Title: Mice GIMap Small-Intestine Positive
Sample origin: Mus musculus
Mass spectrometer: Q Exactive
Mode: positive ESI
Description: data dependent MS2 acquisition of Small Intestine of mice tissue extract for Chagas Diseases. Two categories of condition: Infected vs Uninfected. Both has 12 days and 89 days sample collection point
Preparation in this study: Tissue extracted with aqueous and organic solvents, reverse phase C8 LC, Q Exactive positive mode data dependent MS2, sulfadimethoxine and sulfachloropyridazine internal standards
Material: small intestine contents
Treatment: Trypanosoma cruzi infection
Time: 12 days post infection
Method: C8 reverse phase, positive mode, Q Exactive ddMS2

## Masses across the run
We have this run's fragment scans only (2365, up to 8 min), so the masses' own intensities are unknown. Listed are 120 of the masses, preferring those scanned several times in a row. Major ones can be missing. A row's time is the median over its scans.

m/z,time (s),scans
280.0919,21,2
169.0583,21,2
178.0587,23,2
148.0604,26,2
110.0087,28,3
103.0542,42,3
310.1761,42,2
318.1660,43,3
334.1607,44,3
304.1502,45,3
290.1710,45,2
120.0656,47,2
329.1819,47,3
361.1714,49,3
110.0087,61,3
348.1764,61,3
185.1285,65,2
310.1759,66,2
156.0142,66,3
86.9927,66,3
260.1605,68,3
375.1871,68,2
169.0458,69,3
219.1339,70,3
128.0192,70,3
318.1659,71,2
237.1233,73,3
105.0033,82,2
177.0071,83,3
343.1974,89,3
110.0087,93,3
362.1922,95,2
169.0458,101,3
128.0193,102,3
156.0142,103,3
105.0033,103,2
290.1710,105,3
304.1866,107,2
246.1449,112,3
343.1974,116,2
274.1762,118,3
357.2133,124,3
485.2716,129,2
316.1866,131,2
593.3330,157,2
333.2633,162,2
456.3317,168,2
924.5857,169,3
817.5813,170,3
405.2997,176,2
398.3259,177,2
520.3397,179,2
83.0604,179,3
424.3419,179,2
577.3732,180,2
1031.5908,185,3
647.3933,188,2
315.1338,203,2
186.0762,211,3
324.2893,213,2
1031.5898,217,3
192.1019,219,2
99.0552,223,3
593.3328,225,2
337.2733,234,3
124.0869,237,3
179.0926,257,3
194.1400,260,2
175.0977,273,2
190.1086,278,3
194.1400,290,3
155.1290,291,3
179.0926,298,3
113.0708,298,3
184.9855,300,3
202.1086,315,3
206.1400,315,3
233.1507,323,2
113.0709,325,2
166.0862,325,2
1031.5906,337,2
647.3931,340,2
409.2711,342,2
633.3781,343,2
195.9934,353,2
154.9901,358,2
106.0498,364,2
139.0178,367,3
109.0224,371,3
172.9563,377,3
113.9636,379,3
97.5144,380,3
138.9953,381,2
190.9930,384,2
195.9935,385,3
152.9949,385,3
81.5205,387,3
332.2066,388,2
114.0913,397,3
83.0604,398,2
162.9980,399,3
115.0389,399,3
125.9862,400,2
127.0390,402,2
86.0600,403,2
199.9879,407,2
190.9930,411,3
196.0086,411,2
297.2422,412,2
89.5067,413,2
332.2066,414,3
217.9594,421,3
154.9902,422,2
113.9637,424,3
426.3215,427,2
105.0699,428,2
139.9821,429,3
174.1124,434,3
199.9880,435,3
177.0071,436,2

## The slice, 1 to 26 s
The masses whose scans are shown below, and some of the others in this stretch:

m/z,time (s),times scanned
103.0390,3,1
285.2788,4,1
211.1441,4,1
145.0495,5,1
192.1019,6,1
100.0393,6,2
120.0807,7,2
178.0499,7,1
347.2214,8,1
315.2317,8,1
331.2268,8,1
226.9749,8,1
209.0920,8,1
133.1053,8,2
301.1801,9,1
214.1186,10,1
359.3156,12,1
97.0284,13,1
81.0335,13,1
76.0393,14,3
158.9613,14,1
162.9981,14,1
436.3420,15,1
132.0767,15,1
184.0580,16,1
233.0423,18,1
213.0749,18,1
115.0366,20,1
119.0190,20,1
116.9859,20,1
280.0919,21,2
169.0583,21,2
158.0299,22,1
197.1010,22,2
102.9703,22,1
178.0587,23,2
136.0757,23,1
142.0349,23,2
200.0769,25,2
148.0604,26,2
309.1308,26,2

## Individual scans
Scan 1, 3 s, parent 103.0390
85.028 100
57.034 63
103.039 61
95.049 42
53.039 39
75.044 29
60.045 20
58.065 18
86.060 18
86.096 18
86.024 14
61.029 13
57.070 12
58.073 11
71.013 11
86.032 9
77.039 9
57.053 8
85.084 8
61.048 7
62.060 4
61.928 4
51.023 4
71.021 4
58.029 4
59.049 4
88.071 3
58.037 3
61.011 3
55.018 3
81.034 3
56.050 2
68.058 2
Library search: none. No formula scored well. Neutral losses: H2O to 85.028, CO to 75.044, C2H2O to 61.029, CH2O2 to 57.034. Low-mass fragments fit 85.028 C4H5O2+, 75.044 C3H7O2+, 71.013 C3H3O2+, 61.029 C2H5O2+, 57.034 C3H5O+, 53.039 C4H5+.

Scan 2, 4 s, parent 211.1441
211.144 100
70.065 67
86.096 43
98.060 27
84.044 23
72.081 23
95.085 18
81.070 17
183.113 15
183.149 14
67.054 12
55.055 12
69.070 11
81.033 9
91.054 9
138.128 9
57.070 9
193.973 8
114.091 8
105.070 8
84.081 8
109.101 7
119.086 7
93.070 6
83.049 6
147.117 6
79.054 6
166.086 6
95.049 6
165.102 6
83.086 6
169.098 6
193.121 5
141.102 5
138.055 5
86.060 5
C11H19N2O2+; most likely C11H18N2O2 as [M+H]+. No structure assigned. Likely class: Carboxylic acids and derivatives.
Peak formulas, by exact mass: 211.144 = precursor; 183.149 = C10H19N2O+ loss of CO; 183.113 = C9H15N2O2+ loss of C2H4; 166.086 = C9H12NO2+ loss of C2H7N; 165.102 = C9H13N2O+ loss of C2H6O; 141.102 = C7H13N2O+ loss of C4H6O; 138.128 = C9H16N+ loss of C2H3NO2; 138.055 = C7H8NO2+ loss of C4H11N; 119.086 = C9H11+ loss of C2H8N2O2; 114.091 = C6H12NO+ loss of C5H7NO; 109.101 = C8H13+; 105.070 = C8H9+; 98.060 = C5H8NO+; 95.085 = C7H11+; 95.049 = C6H7O+; 93.070 = C7H9+; 91.054 = C7H7+; 86.096 = C5H12N+; 86.060 = C4H8NO+; 84.081 = C5H10N+; 84.044 = C4H6NO+; 83.086 = C6H11+; 83.049 = C5H7O+; 81.070 = C6H9+; 81.033 = C5H5O+; 79.054 = C6H7+; 72.081 = C4H10N+; 70.065 = C4H8N+; 69.070 = C5H9+; 67.054 = C5H7+; 57.070 = C4H9+; 55.055 = C4H7+
Ranked candidates for C11H18N2O2 [M+H]+: Cyclo(proline-leucine), CC(C)CC1NC(=O)C2CCCN2C1=O: 0.36; none of these: 0.64

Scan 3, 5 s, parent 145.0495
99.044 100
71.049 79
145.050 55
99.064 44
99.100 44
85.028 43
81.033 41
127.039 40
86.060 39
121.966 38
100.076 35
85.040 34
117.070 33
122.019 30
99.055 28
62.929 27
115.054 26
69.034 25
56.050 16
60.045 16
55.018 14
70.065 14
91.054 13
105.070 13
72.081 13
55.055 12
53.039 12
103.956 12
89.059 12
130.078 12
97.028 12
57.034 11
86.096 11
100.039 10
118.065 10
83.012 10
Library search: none. No formula scored well. Neutral losses: CH2O2 to 99.044, C2H4O2 to 85.028, CH2O2 + H2O to 81.033, C2H2O3 to 71.049. Low-mass fragments fit 127.039 C6H7O3+, 100.039 C4H6NO2+, 99.055 C4H7N2O+, 99.044 C5H7O2+, 97.028 C5H5O2+, 91.054 C7H7+, 89.059 C4H9O2+, 85.040 C3H5N2O+, 85.028 C4H5O2+, 83.012 C4H3O2+, 81.033 C5H5O+, 71.049 C4H7O+, 69.034 C4H5O+, 57.034 C3H5O+, 55.055 C4H7+, 55.018 C3H3O+, 53.039 C4H5+.

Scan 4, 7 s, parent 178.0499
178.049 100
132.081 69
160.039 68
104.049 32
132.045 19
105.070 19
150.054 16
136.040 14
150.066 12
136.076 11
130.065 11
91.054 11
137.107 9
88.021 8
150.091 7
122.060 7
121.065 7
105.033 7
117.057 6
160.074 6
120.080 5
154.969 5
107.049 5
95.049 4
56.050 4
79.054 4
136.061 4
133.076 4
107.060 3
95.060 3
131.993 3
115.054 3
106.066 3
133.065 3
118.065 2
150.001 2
Composition C9H8NO3+; not identified further.
Peak formulas, by exact mass: 178.049 = precursor; 160.039 = C9H6NO2+ loss of H2O; 150.054 = C8H8NO2+ loss of CO; 136.040 = C7H6NO2+ loss of C2H2O; 132.045 = C8H6NO+ loss of CH2O2; 122.060 = C7H8NO+ loss of C2O2; 107.049 = C7H7O+ loss of C2HNO2; 106.066 = C7H8N+ loss of C2O3; 105.033 = C7H5O+ loss of C2H3NO2; 104.049 = C7H6N+ loss of C2H2O3; 95.049 = C6H7O+ loss of C3HNO2; 91.054 = C7H7+ loss of C2HNO3; 79.054 = C6H7+ loss of C3HNO3

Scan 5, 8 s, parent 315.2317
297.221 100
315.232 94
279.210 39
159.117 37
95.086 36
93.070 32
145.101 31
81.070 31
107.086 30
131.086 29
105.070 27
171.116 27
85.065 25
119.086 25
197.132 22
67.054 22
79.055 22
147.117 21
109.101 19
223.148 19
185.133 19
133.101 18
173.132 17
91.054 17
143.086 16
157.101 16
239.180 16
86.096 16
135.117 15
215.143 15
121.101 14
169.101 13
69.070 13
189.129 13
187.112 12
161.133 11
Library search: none. No formula scored well. Neutral losses: H2O to 297.221, 2 H2O to 279.210. Low-mass fragments fit 173.132 C13H17+, 171.116 C13H15+, 169.101 C13H13+, 161.133 C12H17+, 159.117 C12H15+, 157.101 C12H13+, 147.117 C11H15+, 145.101 C11H13+, 143.086 C11H11+, 135.117 C10H15+, 133.101 C10H13+, 131.086 C10H11+, 121.101 C9H13+, 119.086 C9H11+, 109.101 C8H13+, 107.086 C8H11+, 105.070 C8H9+, 95.086 C7H11+, 93.070 C7H9+, 91.054 C7H7+, 86.096 C5H12N+, 85.065 C5H9O+, 81.070 C6H9+, 79.055 C6H7+, 69.070 C5H9+, 67.054 C5H7+. Possible markers: 91.054 (benzyl or tropylium), 86.096 (leucine or isoleucine immonium).

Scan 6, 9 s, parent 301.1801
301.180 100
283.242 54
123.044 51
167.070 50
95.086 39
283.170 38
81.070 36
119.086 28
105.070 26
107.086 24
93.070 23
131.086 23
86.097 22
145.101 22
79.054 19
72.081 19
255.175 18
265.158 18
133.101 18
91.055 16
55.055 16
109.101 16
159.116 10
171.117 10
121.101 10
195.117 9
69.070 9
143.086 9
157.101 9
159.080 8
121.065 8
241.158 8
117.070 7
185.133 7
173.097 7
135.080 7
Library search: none. No formula scored well. Neutral losses: H2O to 283.170, 2 H2O to 265.158, CH2O2 to 255.175. Low-mass fragments fit 171.117 C13H15+, 159.116 C12H15+, 157.101 C12H13+, 145.101 C11H13+, 143.086 C11H11+, 135.080 C9H11O+, 133.101 C10H13+, 131.086 C10H11+, 123.044 C7H7O2+, 121.101 C9H13+, 121.065 C8H9O+, 119.086 C9H11+, 117.070 C9H9+, 109.101 C8H13+, 107.086 C8H11+, 105.070 C8H9+, 95.086 C7H11+, 93.070 C7H9+, 91.055 C7H7+, 86.097 C5H12N+, 81.070 C6H9+, 79.054 C6H7+, 72.081 C4H10N+, 69.070 C5H9+, 55.055 C4H7+. Possible markers: 91.055 (benzyl or tropylium), 86.097 (leucine or isoleucine immonium).

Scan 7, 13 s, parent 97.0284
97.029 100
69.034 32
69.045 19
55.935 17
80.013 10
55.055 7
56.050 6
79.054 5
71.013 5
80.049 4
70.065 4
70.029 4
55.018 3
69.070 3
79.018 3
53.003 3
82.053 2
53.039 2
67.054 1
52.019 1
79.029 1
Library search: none. No formula scored well. Neutral losses: CO to 69.034, C2H2O to 55.018. Low-mass fragments fit 79.018 C5H3O+, 71.013 C3H3O2+, 69.034 C4H5O+, 55.018 C3H3O+.

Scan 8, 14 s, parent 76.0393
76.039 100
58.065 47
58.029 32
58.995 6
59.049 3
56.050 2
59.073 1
C2H6NO2+; most likely C2H5NO2 as [M+H]+. No structure assigned.

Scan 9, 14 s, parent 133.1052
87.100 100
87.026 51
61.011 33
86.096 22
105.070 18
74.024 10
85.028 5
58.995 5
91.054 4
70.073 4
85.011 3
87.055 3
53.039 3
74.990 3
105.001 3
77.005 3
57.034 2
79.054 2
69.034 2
Composition C6H14NO2+; not identified further. The selected precursor is its M+1 isotope peak.

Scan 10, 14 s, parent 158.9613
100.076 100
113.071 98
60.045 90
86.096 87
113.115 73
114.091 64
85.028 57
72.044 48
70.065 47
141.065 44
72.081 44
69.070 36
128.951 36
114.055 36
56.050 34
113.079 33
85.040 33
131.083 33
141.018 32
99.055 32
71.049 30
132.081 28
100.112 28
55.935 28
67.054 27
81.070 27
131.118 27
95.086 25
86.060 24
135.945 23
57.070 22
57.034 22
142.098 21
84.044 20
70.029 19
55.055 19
Reads as salt cluster ion. This scan alone may not settle the call.

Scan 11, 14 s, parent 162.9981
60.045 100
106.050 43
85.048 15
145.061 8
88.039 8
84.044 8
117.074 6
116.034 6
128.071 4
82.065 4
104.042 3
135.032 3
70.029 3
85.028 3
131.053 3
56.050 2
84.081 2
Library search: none. No formula scored well.

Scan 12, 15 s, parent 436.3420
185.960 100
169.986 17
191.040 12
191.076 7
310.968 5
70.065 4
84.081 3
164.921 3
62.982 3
Composition C26H46NO4+; not identified further. This scan alone may not settle the call. Some main peaks are unassigned, so the spectrum may be mixed.

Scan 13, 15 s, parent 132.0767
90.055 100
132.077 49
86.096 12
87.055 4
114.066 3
Likely Creatine, CN(CC(=O)O)C(=N)N (C4H9N3O2, [M+H]+). Likely class: Carboxylic acids and derivatives.
Peak formulas, by exact mass: 132.077 = precursor; 90.055 = C3H8NO2+ loss of CH2N2; 87.055 = C3H7N2O+ loss of CH3NO
Ranked candidates for C4H9N3O2 [M+H]+: Creatine, CN(CC(=O)O)C(=N)N: 0.89; none of these: 0.11

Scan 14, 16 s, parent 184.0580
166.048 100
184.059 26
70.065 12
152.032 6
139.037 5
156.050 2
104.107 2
Likely Glutamic acid gamma methyl ester, COC(=O)CCC(N)C(=O)O (C6H11NO4, [M+Na]+). Likely class: Carboxylic acids and derivatives. This ion alone may not settle the call.
Peak formulas, by exact mass: 184.059 = precursor; 166.048 = C6H9NNaO3+ loss of H2O; 152.032 = C5H7NNaO3+ loss of CH4O; 139.037 = C5H8NaO3+ loss of CH3NO; 70.065 = C4H8N+

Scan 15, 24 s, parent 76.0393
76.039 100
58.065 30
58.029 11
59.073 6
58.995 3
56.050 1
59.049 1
C2H6NO2+; most likely C2H5NO2 as [M+H]+. No structure assigned.

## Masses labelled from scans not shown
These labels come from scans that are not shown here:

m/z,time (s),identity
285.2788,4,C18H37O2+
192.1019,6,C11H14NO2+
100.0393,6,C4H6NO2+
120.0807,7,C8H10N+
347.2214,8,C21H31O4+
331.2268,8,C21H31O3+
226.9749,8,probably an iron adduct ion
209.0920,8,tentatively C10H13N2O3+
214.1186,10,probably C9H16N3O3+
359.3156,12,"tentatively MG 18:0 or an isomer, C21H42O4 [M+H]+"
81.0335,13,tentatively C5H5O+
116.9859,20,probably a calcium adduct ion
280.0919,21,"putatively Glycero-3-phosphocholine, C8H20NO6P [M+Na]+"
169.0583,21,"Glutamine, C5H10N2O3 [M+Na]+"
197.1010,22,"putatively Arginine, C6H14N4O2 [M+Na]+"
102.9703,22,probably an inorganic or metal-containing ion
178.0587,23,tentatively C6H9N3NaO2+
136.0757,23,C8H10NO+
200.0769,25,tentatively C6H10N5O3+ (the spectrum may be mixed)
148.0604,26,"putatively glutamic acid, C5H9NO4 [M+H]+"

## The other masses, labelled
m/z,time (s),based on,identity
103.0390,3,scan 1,no label
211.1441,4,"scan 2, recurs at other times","probably C11H18N2O2 [M+H]+ (perhaps background, or a peak's tail)"
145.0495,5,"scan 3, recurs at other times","no label (perhaps background, or a peak's tail)"
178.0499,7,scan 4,C9H8NO3+
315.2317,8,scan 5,no label
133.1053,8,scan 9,perhaps an isotope peak of C6H14NO2+
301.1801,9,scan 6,no label
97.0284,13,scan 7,no label
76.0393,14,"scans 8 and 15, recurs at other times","probably C2H5NO2 [M+H]+ (perhaps background, or a peak's tail)"
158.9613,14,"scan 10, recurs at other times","probably a salt cluster ion (perhaps background, or a peak's tail)"
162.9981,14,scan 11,no label
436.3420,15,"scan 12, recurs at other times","probably C26H46NO4+ (the spectrum may be mixed) (perhaps background, or a peak's tail)"
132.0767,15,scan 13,"likely Creatine, C4H9N3O2 [M+H]+"
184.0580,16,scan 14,"likely Glutamic acid gamma methyl ester, C6H11NO4 [M+Na]+"
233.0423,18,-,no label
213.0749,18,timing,probably [M+K]+ of the molecule that gives 197.1010 (putatively Arginine)
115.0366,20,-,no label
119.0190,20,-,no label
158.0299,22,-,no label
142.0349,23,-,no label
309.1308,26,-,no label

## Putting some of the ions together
- At 22 s, 2 masses probably come from one molecule, putatively Arginine (C6H14N4O2): 197.1010 [M+Na]+ and 213.0749 [M+K]+.